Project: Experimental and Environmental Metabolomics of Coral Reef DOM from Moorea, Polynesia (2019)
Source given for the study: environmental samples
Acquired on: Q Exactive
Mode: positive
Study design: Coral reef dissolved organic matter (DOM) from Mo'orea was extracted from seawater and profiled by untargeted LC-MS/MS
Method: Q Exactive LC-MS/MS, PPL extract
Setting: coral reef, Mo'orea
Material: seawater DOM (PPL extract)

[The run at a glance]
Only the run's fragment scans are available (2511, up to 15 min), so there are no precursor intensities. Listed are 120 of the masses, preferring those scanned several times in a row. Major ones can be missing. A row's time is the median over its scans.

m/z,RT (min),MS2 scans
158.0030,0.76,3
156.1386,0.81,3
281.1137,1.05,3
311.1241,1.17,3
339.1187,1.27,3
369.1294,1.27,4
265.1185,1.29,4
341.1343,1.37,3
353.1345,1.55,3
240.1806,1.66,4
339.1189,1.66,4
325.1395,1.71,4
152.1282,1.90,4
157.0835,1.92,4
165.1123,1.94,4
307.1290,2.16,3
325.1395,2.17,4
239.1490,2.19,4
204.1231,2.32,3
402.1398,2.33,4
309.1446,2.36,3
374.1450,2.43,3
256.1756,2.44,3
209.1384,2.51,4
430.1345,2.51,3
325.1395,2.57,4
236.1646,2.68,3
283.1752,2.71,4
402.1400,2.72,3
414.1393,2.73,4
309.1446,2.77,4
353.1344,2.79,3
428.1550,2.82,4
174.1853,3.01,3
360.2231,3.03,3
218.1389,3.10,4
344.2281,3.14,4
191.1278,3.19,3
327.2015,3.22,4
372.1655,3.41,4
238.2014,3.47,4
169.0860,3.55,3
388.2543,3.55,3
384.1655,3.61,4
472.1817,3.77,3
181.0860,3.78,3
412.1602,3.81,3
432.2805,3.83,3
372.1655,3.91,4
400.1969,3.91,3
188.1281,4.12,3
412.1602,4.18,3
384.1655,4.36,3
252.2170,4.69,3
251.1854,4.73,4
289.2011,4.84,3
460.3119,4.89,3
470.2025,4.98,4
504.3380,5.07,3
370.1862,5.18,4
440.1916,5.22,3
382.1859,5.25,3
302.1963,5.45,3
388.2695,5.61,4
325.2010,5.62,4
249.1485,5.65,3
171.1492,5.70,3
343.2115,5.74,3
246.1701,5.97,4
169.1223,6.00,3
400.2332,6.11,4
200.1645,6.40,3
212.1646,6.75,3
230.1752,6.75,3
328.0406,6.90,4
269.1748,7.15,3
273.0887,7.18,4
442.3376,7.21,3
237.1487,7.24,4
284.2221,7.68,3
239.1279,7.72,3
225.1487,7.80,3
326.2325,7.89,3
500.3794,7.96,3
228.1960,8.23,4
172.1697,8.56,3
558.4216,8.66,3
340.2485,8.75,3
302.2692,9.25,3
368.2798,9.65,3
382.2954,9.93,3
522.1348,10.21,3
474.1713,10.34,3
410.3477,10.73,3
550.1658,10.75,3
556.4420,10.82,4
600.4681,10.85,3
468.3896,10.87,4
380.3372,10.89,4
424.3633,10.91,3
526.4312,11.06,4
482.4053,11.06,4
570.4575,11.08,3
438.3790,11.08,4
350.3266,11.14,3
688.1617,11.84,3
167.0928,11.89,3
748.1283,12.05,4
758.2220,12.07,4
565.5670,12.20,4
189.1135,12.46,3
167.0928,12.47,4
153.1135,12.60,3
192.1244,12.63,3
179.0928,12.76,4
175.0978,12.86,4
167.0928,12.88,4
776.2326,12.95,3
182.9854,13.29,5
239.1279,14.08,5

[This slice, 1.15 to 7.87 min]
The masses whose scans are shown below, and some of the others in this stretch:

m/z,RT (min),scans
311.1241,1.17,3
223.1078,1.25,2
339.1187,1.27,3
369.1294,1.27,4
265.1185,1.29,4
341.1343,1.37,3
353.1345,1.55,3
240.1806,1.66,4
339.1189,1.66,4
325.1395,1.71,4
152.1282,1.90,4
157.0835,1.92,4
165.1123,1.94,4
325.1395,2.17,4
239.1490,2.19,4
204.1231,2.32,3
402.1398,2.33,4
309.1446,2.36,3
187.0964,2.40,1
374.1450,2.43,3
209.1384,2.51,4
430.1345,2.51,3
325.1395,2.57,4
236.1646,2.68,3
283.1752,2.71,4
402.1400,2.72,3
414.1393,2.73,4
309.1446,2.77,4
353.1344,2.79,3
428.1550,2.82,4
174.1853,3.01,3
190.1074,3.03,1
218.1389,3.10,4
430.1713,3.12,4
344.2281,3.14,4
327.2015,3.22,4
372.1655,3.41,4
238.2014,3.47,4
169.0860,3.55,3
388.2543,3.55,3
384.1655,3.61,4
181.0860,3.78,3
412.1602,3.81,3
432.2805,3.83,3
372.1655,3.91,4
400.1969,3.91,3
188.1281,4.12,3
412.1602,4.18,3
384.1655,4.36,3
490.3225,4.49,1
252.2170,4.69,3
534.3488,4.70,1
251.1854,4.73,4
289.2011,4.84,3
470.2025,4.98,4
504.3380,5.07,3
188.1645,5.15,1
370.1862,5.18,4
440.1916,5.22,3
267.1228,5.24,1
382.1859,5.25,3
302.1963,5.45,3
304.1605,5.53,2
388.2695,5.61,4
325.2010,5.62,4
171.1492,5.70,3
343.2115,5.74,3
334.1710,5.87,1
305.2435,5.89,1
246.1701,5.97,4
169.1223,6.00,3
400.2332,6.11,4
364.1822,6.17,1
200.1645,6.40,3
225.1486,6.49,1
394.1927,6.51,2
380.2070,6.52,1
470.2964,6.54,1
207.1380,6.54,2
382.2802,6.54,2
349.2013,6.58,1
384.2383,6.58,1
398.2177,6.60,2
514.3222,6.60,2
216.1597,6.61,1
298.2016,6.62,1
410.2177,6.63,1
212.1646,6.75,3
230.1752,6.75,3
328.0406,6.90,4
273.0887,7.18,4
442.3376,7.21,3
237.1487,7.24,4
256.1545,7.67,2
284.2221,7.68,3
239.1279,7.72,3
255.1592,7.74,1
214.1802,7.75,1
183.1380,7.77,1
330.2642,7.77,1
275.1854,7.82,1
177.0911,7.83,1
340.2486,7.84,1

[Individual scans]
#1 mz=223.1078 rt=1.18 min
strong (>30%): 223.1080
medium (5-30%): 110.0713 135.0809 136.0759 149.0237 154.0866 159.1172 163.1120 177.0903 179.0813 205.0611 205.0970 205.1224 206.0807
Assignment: The ion is C11H15N2O3+. Estimated probability 1.00.
Fragment ions: 135.0809 C9H11O+ loss of C2H4N2O2 | 136.0759 C8H10NO+ loss of C3H5NO2 | 149.0237 C8H5O3+ loss of C3H10N2 | 154.0866 C8H12NO2+ loss of C3H3NO | 179.0813 C9H11N2O2+ loss of C2H4O | 205.0970 C11H13N2O2+ loss of H2O | 206.0807 C11H12NO3+ loss of NH3 | 223.1080 C11H15N2O3+ precursor

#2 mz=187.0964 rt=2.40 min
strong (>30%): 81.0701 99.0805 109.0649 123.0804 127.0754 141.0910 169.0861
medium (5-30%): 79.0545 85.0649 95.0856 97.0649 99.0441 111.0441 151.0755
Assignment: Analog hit: Hydroxyphenyllactic acid | O=C(O)C(O)Cc1ccc(O)cc1 | [M+H]+ | delta +4.0313 | +H4. Formula C9H14O4, [M+H]+. The link is tentative.
Fragment ions: 79.0545 C6H7+ | 81.0701 C6H9+ | 95.0856 C7H11+ loss of C2H4O4 | 97.0649 C6H9O+ loss of C3H6O3 | 99.0805 C6H11O+ loss of C3H4O3 | 109.0649 C7H9O+ loss of C2H6O3 | 123.0804 C8H11O+ loss of CH2O2 + H2O | 127.0754 C7H11O2+ loss of C2H4O2 | 141.0910 C8H13O2+ loss of CH2O2 | 151.0755 C9H11O2+ loss of 2 H2O | 169.0861 C9H13O3+ loss of H2O

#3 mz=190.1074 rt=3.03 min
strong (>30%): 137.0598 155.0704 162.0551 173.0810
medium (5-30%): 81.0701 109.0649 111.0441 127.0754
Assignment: Likely formula C8H12O4 ([M+NH4]+, ion C8H16NO4+). Estimated probability 0.98.
Fragment ions: 81.0701 C6H9+ | 109.0649 C7H9O+ | 111.0441 C6H7O2+ | 127.0754 C7H11O2+ loss of CH5NO2 | 137.0598 C8H9O2+ loss of 2 H2O + NH3 | 155.0704 C8H11O3+ loss of H2O + NH3 | 173.0810 C8H13O4+ loss of NH3

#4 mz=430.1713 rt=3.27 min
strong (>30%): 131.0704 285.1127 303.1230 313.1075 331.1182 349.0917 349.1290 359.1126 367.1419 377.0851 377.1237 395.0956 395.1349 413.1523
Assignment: Likely formula C19H24O10 ([M+NH4]+, ion C19H28NO10+). Estimated probability 0.99.
Fragment ions: 131.0704 C6H11O3+ | 285.1127 C17H17O4+ | 303.1230 C17H19O5+ | 313.1075 C18H17O5+ | 331.1182 C18H19O6+ | 349.0917 C17H17O8+ | 349.1290 C18H21O7+ | 359.1126 C19H19O7+ | 377.1237 C19H21O8+ loss of 2 H2O + NH3 | 395.1349 C19H23O9+ loss of H2O + NH3

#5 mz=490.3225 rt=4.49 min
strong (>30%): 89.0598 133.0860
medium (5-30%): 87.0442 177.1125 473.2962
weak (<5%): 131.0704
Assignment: Likely formula C21H44O11 ([M+NH4]+, ion C21H48NO11+). Estimated probability 0.95. Class: Organooxygen compounds.
Fragment ions: 87.0442 C4H7O2+ | 89.0598 C4H9O2+ | 131.0704 C6H11O3+ | 133.0860 C6H13O3+ | 177.1125 C8H17O4+ | 473.2962 C21H45O11+ loss of NH3

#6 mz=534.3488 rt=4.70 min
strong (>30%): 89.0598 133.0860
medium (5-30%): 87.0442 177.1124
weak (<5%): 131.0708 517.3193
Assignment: Likely formula C23H48O12 ([M+NH4]+, ion C23H52NO12+). Estimated probability 0.99. Class: Organooxygen compounds.
Fragment ions: 87.0442 C4H7O2+ | 89.0598 C4H9O2+ | 131.0708 C6H11O3+ | 133.0860 C6H13O3+ | 177.1124 C8H17O4+

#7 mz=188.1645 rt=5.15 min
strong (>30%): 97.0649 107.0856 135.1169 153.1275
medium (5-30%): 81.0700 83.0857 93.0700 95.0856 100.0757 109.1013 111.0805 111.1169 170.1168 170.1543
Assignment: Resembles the [M+H]+ spectrum of gamma-Decalactone (CCCCCCC1CCC(=O)O1, m/z 171.1380); the precursor differs by +H3N. That gives C10H22NO2+. Treat the relationship as a lead only.
Fragment ions: 81.0700 C6H9+ | 83.0857 C6H11+ | 93.0700 C7H9+ | 95.0856 C7H11+ | 97.0649 C6H9O+ | 100.0757 C5H10NO+ loss of C5H12O | 107.0856 C8H11+ | 109.1013 C8H13+ | 111.0805 C7H11O+ | 111.1169 C8H15+ loss of C2H7NO2 | 135.1169 C10H15+ loss of 2 H2O + NH3 | 153.1275 C10H17O+ loss of H2O + NH3 | 170.1543 C10H20NO+ loss of H2O

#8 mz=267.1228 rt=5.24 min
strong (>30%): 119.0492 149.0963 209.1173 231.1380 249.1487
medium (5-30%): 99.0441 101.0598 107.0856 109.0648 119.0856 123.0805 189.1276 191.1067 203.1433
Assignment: The ion is C14H19O5+. A better scan would help confirm this. Estimated probability 0.97.
Fragment ions: 99.0441 C5H7O2+ | 101.0598 C5H9O2+ | 107.0856 C8H11+ | 109.0648 C7H9O+ | 119.0492 C8H7O+ | 119.0856 C9H11+ | 123.0805 C8H11O+ | 149.0963 C10H13O+ | 189.1276 C13H17O+ loss of CH2O4 | 191.1067 C12H15O2+ loss of C2H4O3 | 209.1173 C12H17O3+ loss of C2H2O2

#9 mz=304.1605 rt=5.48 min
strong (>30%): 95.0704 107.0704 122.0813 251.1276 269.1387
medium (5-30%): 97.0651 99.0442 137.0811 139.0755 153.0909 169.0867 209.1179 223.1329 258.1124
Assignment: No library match. No formula scored well. Small ions: 137.0811 C5H13O4+, 122.0813 C4H12NO3+, 107.0704 C4H11O3+, 99.0442 C5H7O2+, 97.0651 C6H9O+.

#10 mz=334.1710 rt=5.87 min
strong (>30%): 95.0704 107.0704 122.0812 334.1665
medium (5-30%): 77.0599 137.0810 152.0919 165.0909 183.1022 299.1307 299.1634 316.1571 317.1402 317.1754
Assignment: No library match. No formula scored well. Small ions: 152.0919 C5H14NO4+, 137.0810 C5H13O4+, 122.0812 C4H12NO3+, 107.0704 C4H11O3+, 77.0599 C3H9O2+.

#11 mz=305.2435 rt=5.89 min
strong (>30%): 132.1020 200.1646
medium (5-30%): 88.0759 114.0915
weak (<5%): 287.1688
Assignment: Likely formula C15H32N2O4 ([M+H]+, ion C15H33N2O4+). Estimated probability 0.93. Class: Carboxylic acids and derivatives.
Fragment ions: 88.0759 C4H10NO+ | 114.0915 C6H12NO+ | 132.1020 C6H14NO2+ | 200.1646 C11H22NO2+

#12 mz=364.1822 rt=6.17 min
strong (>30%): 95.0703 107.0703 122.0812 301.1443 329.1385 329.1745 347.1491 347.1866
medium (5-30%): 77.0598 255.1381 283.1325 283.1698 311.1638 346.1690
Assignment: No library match. No formula scored well. Small ions: 122.0812 C4H12NO3+, 107.0703 C4H11O3+, 77.0598 C3H9O2+.

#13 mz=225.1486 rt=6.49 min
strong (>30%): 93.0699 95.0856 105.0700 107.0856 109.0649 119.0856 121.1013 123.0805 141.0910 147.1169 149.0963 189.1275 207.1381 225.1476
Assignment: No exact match. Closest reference: 7-methylidene-10-oxo-4-propan-2-ylundec-5-enoic acid, C=C(C=CC(CCC(=O)O)C(C)C)CCC(C)=O ([M+H]+ 253.1798), shifted by -28.0313 (-C2H4). Formula C13H20O3, [M+H]+. Treat the relationship as a lead only.
Fragment ions: 93.0699 C7H9+ | 95.0856 C7H11+ | 105.0700 C8H9+ | 107.0856 C8H11+ | 109.0649 C7H9O+ | 119.0856 C9H11+ | 121.1013 C9H13+ | 123.0805 C8H11O+ | 141.0910 C8H13O2+ loss of C5H8O | 147.1169 C11H15+ loss of C2H6O3 | 149.0963 C10H13O+ loss of C3H8O2 | 189.1275 C13H17O+ loss of 2 H2O | 207.1381 C13H19O2+ loss of H2O | 225.1476 C13H21O3+ precursor

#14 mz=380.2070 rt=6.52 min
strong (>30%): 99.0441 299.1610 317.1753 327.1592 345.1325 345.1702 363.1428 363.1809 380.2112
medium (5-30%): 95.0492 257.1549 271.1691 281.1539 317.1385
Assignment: Likely formula C20H26O6 ([M+NH4]+, ion C20H30NO6+). Estimated probability 0.95.
Fragment ions: 95.0492 C6H7O+ | 99.0441 C5H7O2+ | 271.1691 C18H23O2+ | 281.1539 C19H21O2+ | 317.1385 C18H21O5+ | 317.1753 C19H25O4+ loss of CH5NO2 | 327.1592 C20H23O4+ loss of 2 H2O + NH3 | 345.1702 C20H25O5+ loss of H2O + NH3 | 363.1809 C20H27O6+ loss of NH3 | 380.2112 C20H30NO6+ precursor

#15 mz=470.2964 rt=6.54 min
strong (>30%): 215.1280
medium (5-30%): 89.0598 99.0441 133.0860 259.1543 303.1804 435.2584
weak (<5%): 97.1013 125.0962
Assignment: Likely formula C21H40O10 ([M+NH4]+, ion C21H44NO10+). Estimated probability 0.96.
Candidates for C21H40O10 [M+NH4]+, with the chance of each: 0.21 O=C(O)CCCCCCCC(=O)OCCOCCOCCOCCOCCOCCO (in silico) | 0.79 none of these
Fragment ions: 89.0598 C4H9O2+ | 97.1013 C7H13+ | 99.0441 C5H7O2+ | 125.0962 C8H13O+ | 133.0860 C6H13O3+ | 215.1280 C11H19O4+ | 435.2584 C21H39O9+ loss of H2O + NH3

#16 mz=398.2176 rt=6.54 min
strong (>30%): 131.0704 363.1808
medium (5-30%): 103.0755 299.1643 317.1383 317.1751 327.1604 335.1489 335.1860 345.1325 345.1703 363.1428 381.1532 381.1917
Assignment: Likely formula C20H28O7 ([M+NH4]+, ion C20H32NO7+). Estimated probability 0.98.
Fragment ions: 103.0755 C5H11O2+ | 131.0704 C6H11O3+ | 299.1643 C19H23O3+ | 317.1383 C18H21O5+ | 317.1751 C19H25O4+ | 335.1489 C18H23O6+ | 335.1860 C19H27O5+ loss of CH5NO2 | 345.1703 C20H25O5+ loss of 2 H2O + NH3 | 363.1808 C20H27O6+ loss of H2O + NH3 | 381.1917 C20H29O7+ loss of NH3

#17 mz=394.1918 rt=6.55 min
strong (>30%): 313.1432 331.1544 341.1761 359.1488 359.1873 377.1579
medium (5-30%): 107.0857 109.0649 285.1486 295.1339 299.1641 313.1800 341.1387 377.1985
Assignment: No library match. No formula scored well. Small ions: 109.0649 C7H9O+, 107.0857 C8H11+.

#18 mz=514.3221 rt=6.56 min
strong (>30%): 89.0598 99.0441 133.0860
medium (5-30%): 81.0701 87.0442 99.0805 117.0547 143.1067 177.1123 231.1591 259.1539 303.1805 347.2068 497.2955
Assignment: Likely formula C23H44O11 ([M+NH4]+, ion C23H48NO11+). Estimated probability 0.96.
Fragment ions: 81.0701 C6H9+ | 87.0442 C4H7O2+ | 89.0598 C4H9O2+ | 99.0441 C5H7O2+ | 99.0805 C6H11O+ | 117.0547 C5H9O3+ | 133.0860 C6H13O3+ | 143.1067 C8H15O2+ | 177.1123 C8H17O4+ | 231.1591 C12H23O4+ | 259.1539 C13H23O5+ | 497.2955 C23H45O11+ loss of NH3

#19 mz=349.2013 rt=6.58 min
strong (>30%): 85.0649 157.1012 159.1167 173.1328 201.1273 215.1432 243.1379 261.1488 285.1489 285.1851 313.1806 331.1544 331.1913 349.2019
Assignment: The ion is C20H29O5+. Estimated probability 1.00.
Fragment ions: 85.0649 C5H9O+ | 157.1012 C12H13+ | 159.1167 C12H15+ | 173.1328 C13H17+ | 201.1273 C14H17O+ | 215.1432 C15H19O+ | 243.1379 C16H19O2+ | 261.1488 C16H21O3+ loss of C4H8O2 | 285.1489 C18H21O3+ | 285.1851 C19H25O2+ loss of CH2O2 + H2O | 313.1806 C20H25O3+ loss of 2 H2O | 331.1913 C20H27O4+ loss of H2O | 349.2019 C20H29O5+ precursor

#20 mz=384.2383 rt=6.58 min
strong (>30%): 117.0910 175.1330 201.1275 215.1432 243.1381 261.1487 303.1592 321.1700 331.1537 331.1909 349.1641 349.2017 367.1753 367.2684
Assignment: Likely formula C20H30O6 ([M+NH4]+, ion C20H34NO6+). Estimated probability 0.91.
Fragment ions: 117.0910 C6H13O2+ | 175.1330 C9H19O3+ | 201.1275 C14H17O+ | 303.1592 C18H23O4+ | 321.1700 C18H25O5+ | 331.1909 C20H27O4+ loss of 2 H2O + NH3 | 349.2017 C20H29O5+ loss of H2O + NH3

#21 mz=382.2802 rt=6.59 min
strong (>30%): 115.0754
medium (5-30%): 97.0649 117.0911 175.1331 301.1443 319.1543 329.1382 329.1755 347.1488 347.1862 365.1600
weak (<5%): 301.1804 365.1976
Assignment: Likely formula C18H36O7 ([M+NH4]+, ion C18H40NO7+). Estimated probability 0.97.
Fragment ions: 97.0649 C6H9O+ | 115.0754 C6H11O2+ | 117.0911 C6H13O2+ | 175.1331 C9H19O3+

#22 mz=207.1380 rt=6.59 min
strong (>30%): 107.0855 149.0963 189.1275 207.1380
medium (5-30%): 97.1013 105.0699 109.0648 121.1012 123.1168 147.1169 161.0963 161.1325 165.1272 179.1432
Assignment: Appears at about the same time as scan 13, and the two masses fit one molecule, C13H20O3, as [M+H]+ there and [M+H-H2O]+ here. The ion is then C13H19O2+.
Fragment ions: 97.1013 C7H13+ | 105.0699 C8H9+ | 107.0855 C8H11+ | 109.0648 C7H9O+ loss of C6H10O | 121.1012 C9H13+ loss of C4H6O2 | 123.1168 C9H15+ loss of C4H4O2 | 147.1169 C11H15+ loss of C2H4O2 | 149.0963 C10H13O+ loss of C3H6O | 161.0963 C11H13O+ loss of C2H6O | 161.1325 C12H17+ loss of CH2O2 | 165.1272 C11H17O+ loss of C2H2O | 179.1432 C12H19O+ loss of CO | 189.1275 C13H17O+ loss of H2O | 207.1380 C13H19O2+ precursor

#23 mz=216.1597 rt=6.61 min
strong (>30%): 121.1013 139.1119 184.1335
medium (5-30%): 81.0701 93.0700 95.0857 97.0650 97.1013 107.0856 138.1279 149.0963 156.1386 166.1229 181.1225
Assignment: The ion is C11H22NO3+. Estimated probability 1.00. Class: Fatty Acyls.
Fragment ions: 81.0701 C6H9+ | 93.0700 C7H9+ | 95.0857 C7H11+ | 97.0650 C6H9O+ | 97.1013 C7H13+ | 107.0856 C8H11+ | 121.1013 C9H13+ | 138.1279 C9H16N+ loss of C2H6O3 | 139.1119 C9H15O+ loss of C2H7NO2 | 149.0963 C10H13O+ | 156.1386 C9H18NO+ loss of C2H4O2 | 166.1229 C10H16NO+ | 181.1225 C11H17O2+ loss of H2O + NH3 | 184.1335 C10H18NO2+ loss of CH4O

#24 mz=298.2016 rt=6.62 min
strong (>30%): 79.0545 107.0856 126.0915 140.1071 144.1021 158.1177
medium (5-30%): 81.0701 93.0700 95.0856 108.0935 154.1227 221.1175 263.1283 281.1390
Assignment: The ion is C16H28NO4+. Estimated probability 1.00.
Fragment ions: 79.0545 C6H7+ | 81.0701 C6H9+ | 93.0700 C7H9+ | 95.0856 C7H11+ | 107.0856 C8H11+ | 126.0915 C7H12NO+ | 140.1071 C8H14NO+ | 144.1021 C7H14NO2+ | 154.1227 C9H16NO+ | 158.1177 C8H16NO2+ | 221.1175 C13H17O3+

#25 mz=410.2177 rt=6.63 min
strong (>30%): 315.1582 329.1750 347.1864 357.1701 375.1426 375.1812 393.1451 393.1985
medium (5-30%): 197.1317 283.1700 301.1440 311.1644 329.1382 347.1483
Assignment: Likely formula C21H28O7 ([M+NH4]+, ion C21H32NO7+). Estimated probability 0.94.
Fragment ions: 197.1317 C15H17+ | 283.1700 C19H23O2+ | 301.1440 C18H21O4+ | 311.1644 C20H23O3+ | 329.1382 C19H21O5+ | 329.1750 C20H25O4+ | 347.1483 C19H23O6+ | 347.1864 C20H27O5+ loss of CH5NO2 | 357.1701 C21H25O5+ loss of 2 H2O + NH3 | 375.1812 C21H27O6+ loss of H2O + NH3

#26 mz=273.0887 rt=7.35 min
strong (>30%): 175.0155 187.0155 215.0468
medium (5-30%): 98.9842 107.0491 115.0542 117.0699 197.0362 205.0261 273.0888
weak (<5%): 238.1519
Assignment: The ion is C14H18KO3+. Another ion of the same compound would help confirm this. Estimated probability 0.94.
Fragment ions: 98.9842 C2H4KO2+ | 107.0491 C7H7O+ | 115.0542 C9H7+ | 117.0699 C9H9+ | 175.0155 C8H8KO2+ loss of C6H10O | 187.0155 C9H8KO2+ loss of C5H10O | 197.0362 C11H10KO+ loss of C3H8O2 | 205.0261 C9H10KO3+ loss of C5H8 | 215.0468 C11H12KO2+ loss of C3H6O | 273.0888 C14H18KO3+ precursor

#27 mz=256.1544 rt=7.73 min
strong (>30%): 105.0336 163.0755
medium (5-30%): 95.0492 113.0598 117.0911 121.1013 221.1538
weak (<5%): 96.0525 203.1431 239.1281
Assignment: Likely formula C13H18O4 ([M+NH4]+, ion C13H22NO4+). Estimated probability 0.98. Class: Benzene and substituted derivatives.
Candidates for C13H18O4 [M+NH4]+, with the chance of each: 0.08 1-(2-hydroxypropoxy)propan-2-yl benzoate, CC(O)COCC(C)OC(=O)c1ccccc1 | 0.05 2-(2-hydroxypropoxy)propyl benzoate, CC(O)COC(C)COC(=O)c1ccccc1 | 0.04 3-(3-hydroxypropoxy)propyl benzoate, O=C(OCCCOCCCO)c1ccccc1 | 0.83 none of these
Fragment ions: 95.0492 C6H7O+ | 105.0336 C7H5O+ | 113.0598 C6H9O2+ | 117.0911 C6H13O2+ | 121.1013 C9H13+ | 163.0755 C10H11O2+ | 239.1281 C13H19O4+ loss of NH3

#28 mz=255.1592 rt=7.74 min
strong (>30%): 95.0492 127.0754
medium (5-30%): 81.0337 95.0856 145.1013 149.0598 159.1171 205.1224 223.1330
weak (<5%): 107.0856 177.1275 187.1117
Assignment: The ion is C14H23O4+. Estimated probability 1.00.
Fragment ions: 81.0337 C5H5O+ | 95.0492 C6H7O+ | 95.0856 C7H11+ | 107.0856 C8H11+ | 127.0754 C7H11O2+ | 145.1013 C11H13+ | 159.1171 C12H15+ | 177.1275 C12H17O+ loss of C2H6O3 | 187.1117 C13H15O+ | 205.1224 C13H17O2+ | 223.1330 C13H19O3+ loss of CH4O

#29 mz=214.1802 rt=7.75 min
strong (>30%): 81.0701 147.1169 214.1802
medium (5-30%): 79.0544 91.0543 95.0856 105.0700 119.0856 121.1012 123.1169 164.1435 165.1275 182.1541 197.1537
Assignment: The ion is C12H24NO2+. Estimated probability 1.00.
Fragment ions: 79.0544 C6H7+ | 81.0701 C6H9+ | 91.0543 C7H7+ | 95.0856 C7H11+ | 105.0700 C8H9+ | 119.0856 C9H11+ | 121.1012 C9H13+ | 123.1169 C9H15+ loss of C3H9NO2 | 147.1169 C11H15+ | 164.1435 C11H18N+ | 165.1275 C11H17O+ | 182.1541 C11H20NO+ loss of CH4O | 197.1537 C12H21O2+ loss of NH3 | 214.1802 C12H24NO2+ precursor

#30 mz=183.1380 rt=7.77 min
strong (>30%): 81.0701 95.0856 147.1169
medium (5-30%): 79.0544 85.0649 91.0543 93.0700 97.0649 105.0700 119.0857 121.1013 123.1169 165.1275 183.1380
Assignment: The ion is C11H19O2+. Estimated probability 1.00.
Fragment ions: 79.0544 C6H7+ | 81.0701 C6H9+ | 85.0649 C5H9O+ loss of C6H10O | 91.0543 C7H7+ | 93.0700 C7H9+ loss of C4H10O2 | 95.0856 C7H11+ loss of C4H8O2 | 97.0649 C6H9O+ loss of C5H10O | 105.0700 C8H9+ | 119.0857 C9H11+ | 121.1013 C9H13+ loss of C2H6O2 | 123.1169 C9H15+ loss of C2H4O2 | 147.1169 C11H15+ loss of 2 H2O | 165.1275 C11H17O+ loss of H2O | 183.1380 C11H19O2+ precursor

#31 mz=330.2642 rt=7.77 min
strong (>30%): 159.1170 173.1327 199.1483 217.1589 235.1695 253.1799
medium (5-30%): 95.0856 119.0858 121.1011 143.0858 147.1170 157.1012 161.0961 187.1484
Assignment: Likely formula C18H32O4 ([M+NH4]+, ion C18H36NO4+). Estimated probability 0.90.
Fragment ions: 95.0856 C7H11+ | 119.0858 C9H11+ | 121.1011 C9H13+ | 143.0858 C11H11+ | 147.1170 C11H15+ | 157.1012 C12H13+ | 159.1170 C12H15+ | 161.0961 C11H13O+ | 173.1327 C13H17+ | 199.1483 C15H19+ | 217.1589 C15H21O+ | 235.1695 C15H23O2+ | 253.1799 C15H25O3+

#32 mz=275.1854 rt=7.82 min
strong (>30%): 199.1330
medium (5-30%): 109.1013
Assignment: Likely formula C14H26O5 ([M+H]+, ion C14H27O5+). Estimated probability 0.97. Class: Fatty Acyls.
Fragment ions: 109.1013 C8H13+ | 199.1330 C11H19O3+ loss of C3H8O2

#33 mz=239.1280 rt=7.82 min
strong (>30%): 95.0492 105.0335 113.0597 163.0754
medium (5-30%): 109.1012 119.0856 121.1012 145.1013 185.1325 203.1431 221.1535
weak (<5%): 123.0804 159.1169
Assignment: Elutes with scan 27, and together they fit one molecule, C13H18O4, as [M+NH4]+ there and [M+H]+ here. That would make the ion C13H19O4+.
Fragment ions: 95.0492 C6H7O+ | 105.0335 C7H5O+ | 109.1012 C8H13+ | 113.0597 C6H9O2+ | 119.0856 C9H11+ | 121.1012 C9H13+ | 123.0804 C8H11O+ | 145.1013 C11H13+ loss of C2H6O4 | 159.1169 C12H15+ loss of CH4O4 | 163.0754 C10H11O2+ loss of C3H8O2

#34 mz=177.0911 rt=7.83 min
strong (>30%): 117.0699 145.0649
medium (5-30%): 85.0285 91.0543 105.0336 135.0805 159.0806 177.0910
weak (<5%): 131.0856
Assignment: The ion is C11H13O2+. Estimated probability 1.00.
Fragment ions: 85.0285 C4H5O2+ loss of C7H8 | 91.0543 C7H7+ loss of C4H6O2 | 105.0336 C7H5O+ loss of C4H8O | 117.0699 C9H9+ loss of C2H4O2 | 131.0856 C10H11+ loss of CH2O2 | 135.0805 C9H11O+ loss of C2H2O | 145.0649 C10H9O+ loss of CH4O | 159.0806 C11H11O+ loss of H2O | 177.0910 C11H13O2+ precursor

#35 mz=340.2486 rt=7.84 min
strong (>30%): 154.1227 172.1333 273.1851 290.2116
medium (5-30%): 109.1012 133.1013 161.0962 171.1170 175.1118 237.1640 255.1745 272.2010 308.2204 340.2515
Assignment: Likely formula C19H33NO4 ([M+H]+, ion C19H34NO4+). Estimated probability 0.90.
Fragment ions: 109.1012 C8H13+ | 133.1013 C10H13+ | 154.1227 C9H16NO+ | 161.0962 C11H13O+ | 171.1170 C13H15+ | 172.1333 C9H18NO2+ | 175.1118 C12H15O+ | 237.1640 C18H21+ | 255.1745 C18H23O+ | 272.2010 C18H26NO+ | 273.1851 C18H25O2+ | 290.2116 C18H28NO2+ | 340.2515 C19H34NO4+ precursor

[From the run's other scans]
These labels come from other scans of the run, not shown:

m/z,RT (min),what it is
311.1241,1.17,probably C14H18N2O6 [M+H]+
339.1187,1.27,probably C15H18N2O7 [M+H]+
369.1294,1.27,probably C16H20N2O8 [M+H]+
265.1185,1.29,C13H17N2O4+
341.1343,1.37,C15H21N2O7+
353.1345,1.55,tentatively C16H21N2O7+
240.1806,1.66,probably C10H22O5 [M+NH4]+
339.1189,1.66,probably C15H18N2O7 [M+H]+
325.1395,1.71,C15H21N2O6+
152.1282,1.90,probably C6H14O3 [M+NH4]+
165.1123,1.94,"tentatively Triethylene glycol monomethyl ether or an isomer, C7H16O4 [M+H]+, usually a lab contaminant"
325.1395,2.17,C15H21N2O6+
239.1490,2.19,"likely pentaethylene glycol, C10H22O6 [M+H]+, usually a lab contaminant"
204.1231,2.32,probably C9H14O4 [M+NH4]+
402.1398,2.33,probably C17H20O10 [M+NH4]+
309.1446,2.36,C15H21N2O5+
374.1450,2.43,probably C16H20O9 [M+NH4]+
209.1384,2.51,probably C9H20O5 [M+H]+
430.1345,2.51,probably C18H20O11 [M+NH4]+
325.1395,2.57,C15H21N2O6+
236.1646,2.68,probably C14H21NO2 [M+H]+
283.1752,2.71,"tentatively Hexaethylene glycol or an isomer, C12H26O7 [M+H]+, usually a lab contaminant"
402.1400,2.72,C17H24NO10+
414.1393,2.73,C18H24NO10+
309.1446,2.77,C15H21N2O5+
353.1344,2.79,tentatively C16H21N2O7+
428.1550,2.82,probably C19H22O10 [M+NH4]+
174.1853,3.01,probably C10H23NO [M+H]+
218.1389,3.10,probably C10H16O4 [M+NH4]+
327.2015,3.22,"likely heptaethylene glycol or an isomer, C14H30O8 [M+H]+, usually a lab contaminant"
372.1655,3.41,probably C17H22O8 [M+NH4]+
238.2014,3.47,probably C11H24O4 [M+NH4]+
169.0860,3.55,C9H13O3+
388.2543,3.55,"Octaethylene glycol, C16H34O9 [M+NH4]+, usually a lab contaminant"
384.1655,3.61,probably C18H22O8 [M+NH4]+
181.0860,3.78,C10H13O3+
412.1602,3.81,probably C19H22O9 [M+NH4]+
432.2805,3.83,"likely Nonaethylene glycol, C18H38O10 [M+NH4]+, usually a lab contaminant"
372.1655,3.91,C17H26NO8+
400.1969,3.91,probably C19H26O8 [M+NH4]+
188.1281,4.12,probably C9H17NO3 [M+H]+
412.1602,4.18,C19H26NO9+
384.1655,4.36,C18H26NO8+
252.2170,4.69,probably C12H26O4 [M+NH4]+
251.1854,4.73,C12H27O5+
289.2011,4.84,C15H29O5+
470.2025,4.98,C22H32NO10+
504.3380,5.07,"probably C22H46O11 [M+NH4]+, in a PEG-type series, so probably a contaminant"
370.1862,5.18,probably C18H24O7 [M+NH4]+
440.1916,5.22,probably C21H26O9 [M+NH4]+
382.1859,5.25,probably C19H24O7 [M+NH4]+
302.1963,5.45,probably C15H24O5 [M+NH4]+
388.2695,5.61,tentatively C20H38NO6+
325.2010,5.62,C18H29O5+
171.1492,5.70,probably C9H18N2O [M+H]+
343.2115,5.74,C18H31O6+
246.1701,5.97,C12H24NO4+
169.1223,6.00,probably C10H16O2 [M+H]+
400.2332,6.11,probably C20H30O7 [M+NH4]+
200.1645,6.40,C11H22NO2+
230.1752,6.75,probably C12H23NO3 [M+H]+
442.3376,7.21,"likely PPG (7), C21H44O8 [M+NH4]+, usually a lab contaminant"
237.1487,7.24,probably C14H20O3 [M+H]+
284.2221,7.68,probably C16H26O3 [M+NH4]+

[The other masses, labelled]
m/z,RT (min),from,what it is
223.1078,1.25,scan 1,C11H15N2O3+
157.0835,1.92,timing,probably [M+Na]+ of the molecule that gives 152.1282 (C6H14O3)
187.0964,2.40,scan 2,probably C9H14O4 [M+H]+
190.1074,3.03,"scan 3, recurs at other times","probably C8H12O4 [M+NH4]+ (perhaps background, or a peak's tail)"
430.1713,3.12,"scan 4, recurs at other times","probably C19H24O10 [M+NH4]+ (perhaps background, or a peak's tail)"
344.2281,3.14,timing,"probably [M+NH4]+ of the molecule that gives 327.2015 (likely heptaethylene glycol or an isomer), usually a lab contaminant"
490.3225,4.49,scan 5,"probably C21H44O11 [M+NH4]+, in a PEG-type series, so probably a contaminant"
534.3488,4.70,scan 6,"probably C23H48O12 [M+NH4]+, in a PEG-type series, so probably a contaminant"
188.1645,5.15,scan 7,C10H22NO2+
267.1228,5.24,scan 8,probably C14H19O5+
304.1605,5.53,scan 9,unassigned
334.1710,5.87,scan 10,unassigned
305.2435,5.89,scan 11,probably C15H32N2O4 [M+H]+
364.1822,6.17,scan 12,unassigned
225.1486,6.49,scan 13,probably C13H20O3 [M+H]+
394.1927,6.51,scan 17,unassigned
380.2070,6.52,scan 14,probably C20H26O6 [M+NH4]+
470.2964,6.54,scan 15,"probably C21H40O10 [M+NH4]+, in a PEG-type series, so probably a contaminant"
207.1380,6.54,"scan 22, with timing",probably [M+H-H2O]+ of the molecule that gives 225.1486 (C13H20O3)
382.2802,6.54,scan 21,probably C18H36O7 [M+NH4]+
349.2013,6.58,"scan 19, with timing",probably [M+H-H2O]+ of the molecule that gives 384.2383 (C20H30O6)
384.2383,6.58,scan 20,probably C20H30O6 [M+NH4]+
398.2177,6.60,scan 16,probably C20H28O7 [M+NH4]+
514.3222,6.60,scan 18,"probably C23H44O11 [M+NH4]+, in a PEG-type series, so probably a contaminant"
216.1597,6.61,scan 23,C11H22NO3+
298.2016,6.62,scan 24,C16H28NO4+
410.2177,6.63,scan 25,probably C21H28O7 [M+NH4]+
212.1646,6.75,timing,probably [M+H-H2O]+ of the molecule that gives 230.1752 (C12H23NO3)
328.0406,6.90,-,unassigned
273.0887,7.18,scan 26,probably C14H18KO3+
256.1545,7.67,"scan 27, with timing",probably [M+NH4]+ of the molecule that gives 239.1279 (C13H18O4)
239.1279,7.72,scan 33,probably C13H18O4 [M+H]+
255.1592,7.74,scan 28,C14H23O4+
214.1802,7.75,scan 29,C12H24NO2+
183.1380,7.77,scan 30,C11H19O2+
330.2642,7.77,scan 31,probably C18H32O4 [M+NH4]+
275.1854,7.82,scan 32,probably C14H26O5 [M+H]+
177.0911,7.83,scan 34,C11H13O2+
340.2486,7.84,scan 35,probably C19H33NO4 [M+H]+

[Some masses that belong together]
- At 1.90 min, 2 masses probably come from one molecule, C6H14O3: 152.1282 [M+NH4]+ and 157.0835 [M+Na]+.
- At 3.22 min, 2 masses probably come from one molecule, likely heptaethylene glycol or an isomer (C14H30O8), usually a lab contaminant: 327.2015 [M+H]+ and 344.2281 [M+NH4]+.
- At 6.49 min, 2 masses probably come from one molecule, C13H20O3: 225.1486 [M+H]+ and 207.1380 [M+H-H2O]+.
- At 6.58 min, 2 masses probably come from one molecule, C20H30O6: 384.2383 [M+NH4]+ and 349.2013 [M+H-H2O]+.
- At 6.75 min, 2 masses probably come from one molecule, C12H23NO3: 230.1752 [M+H]+ and 212.1646 [M+H-H2O]+.
- At 7.72 min, 2 masses probably come from one molecule, C13H18O4: 239.1279 [M+H]+ and 256.1545 [M+NH4]+.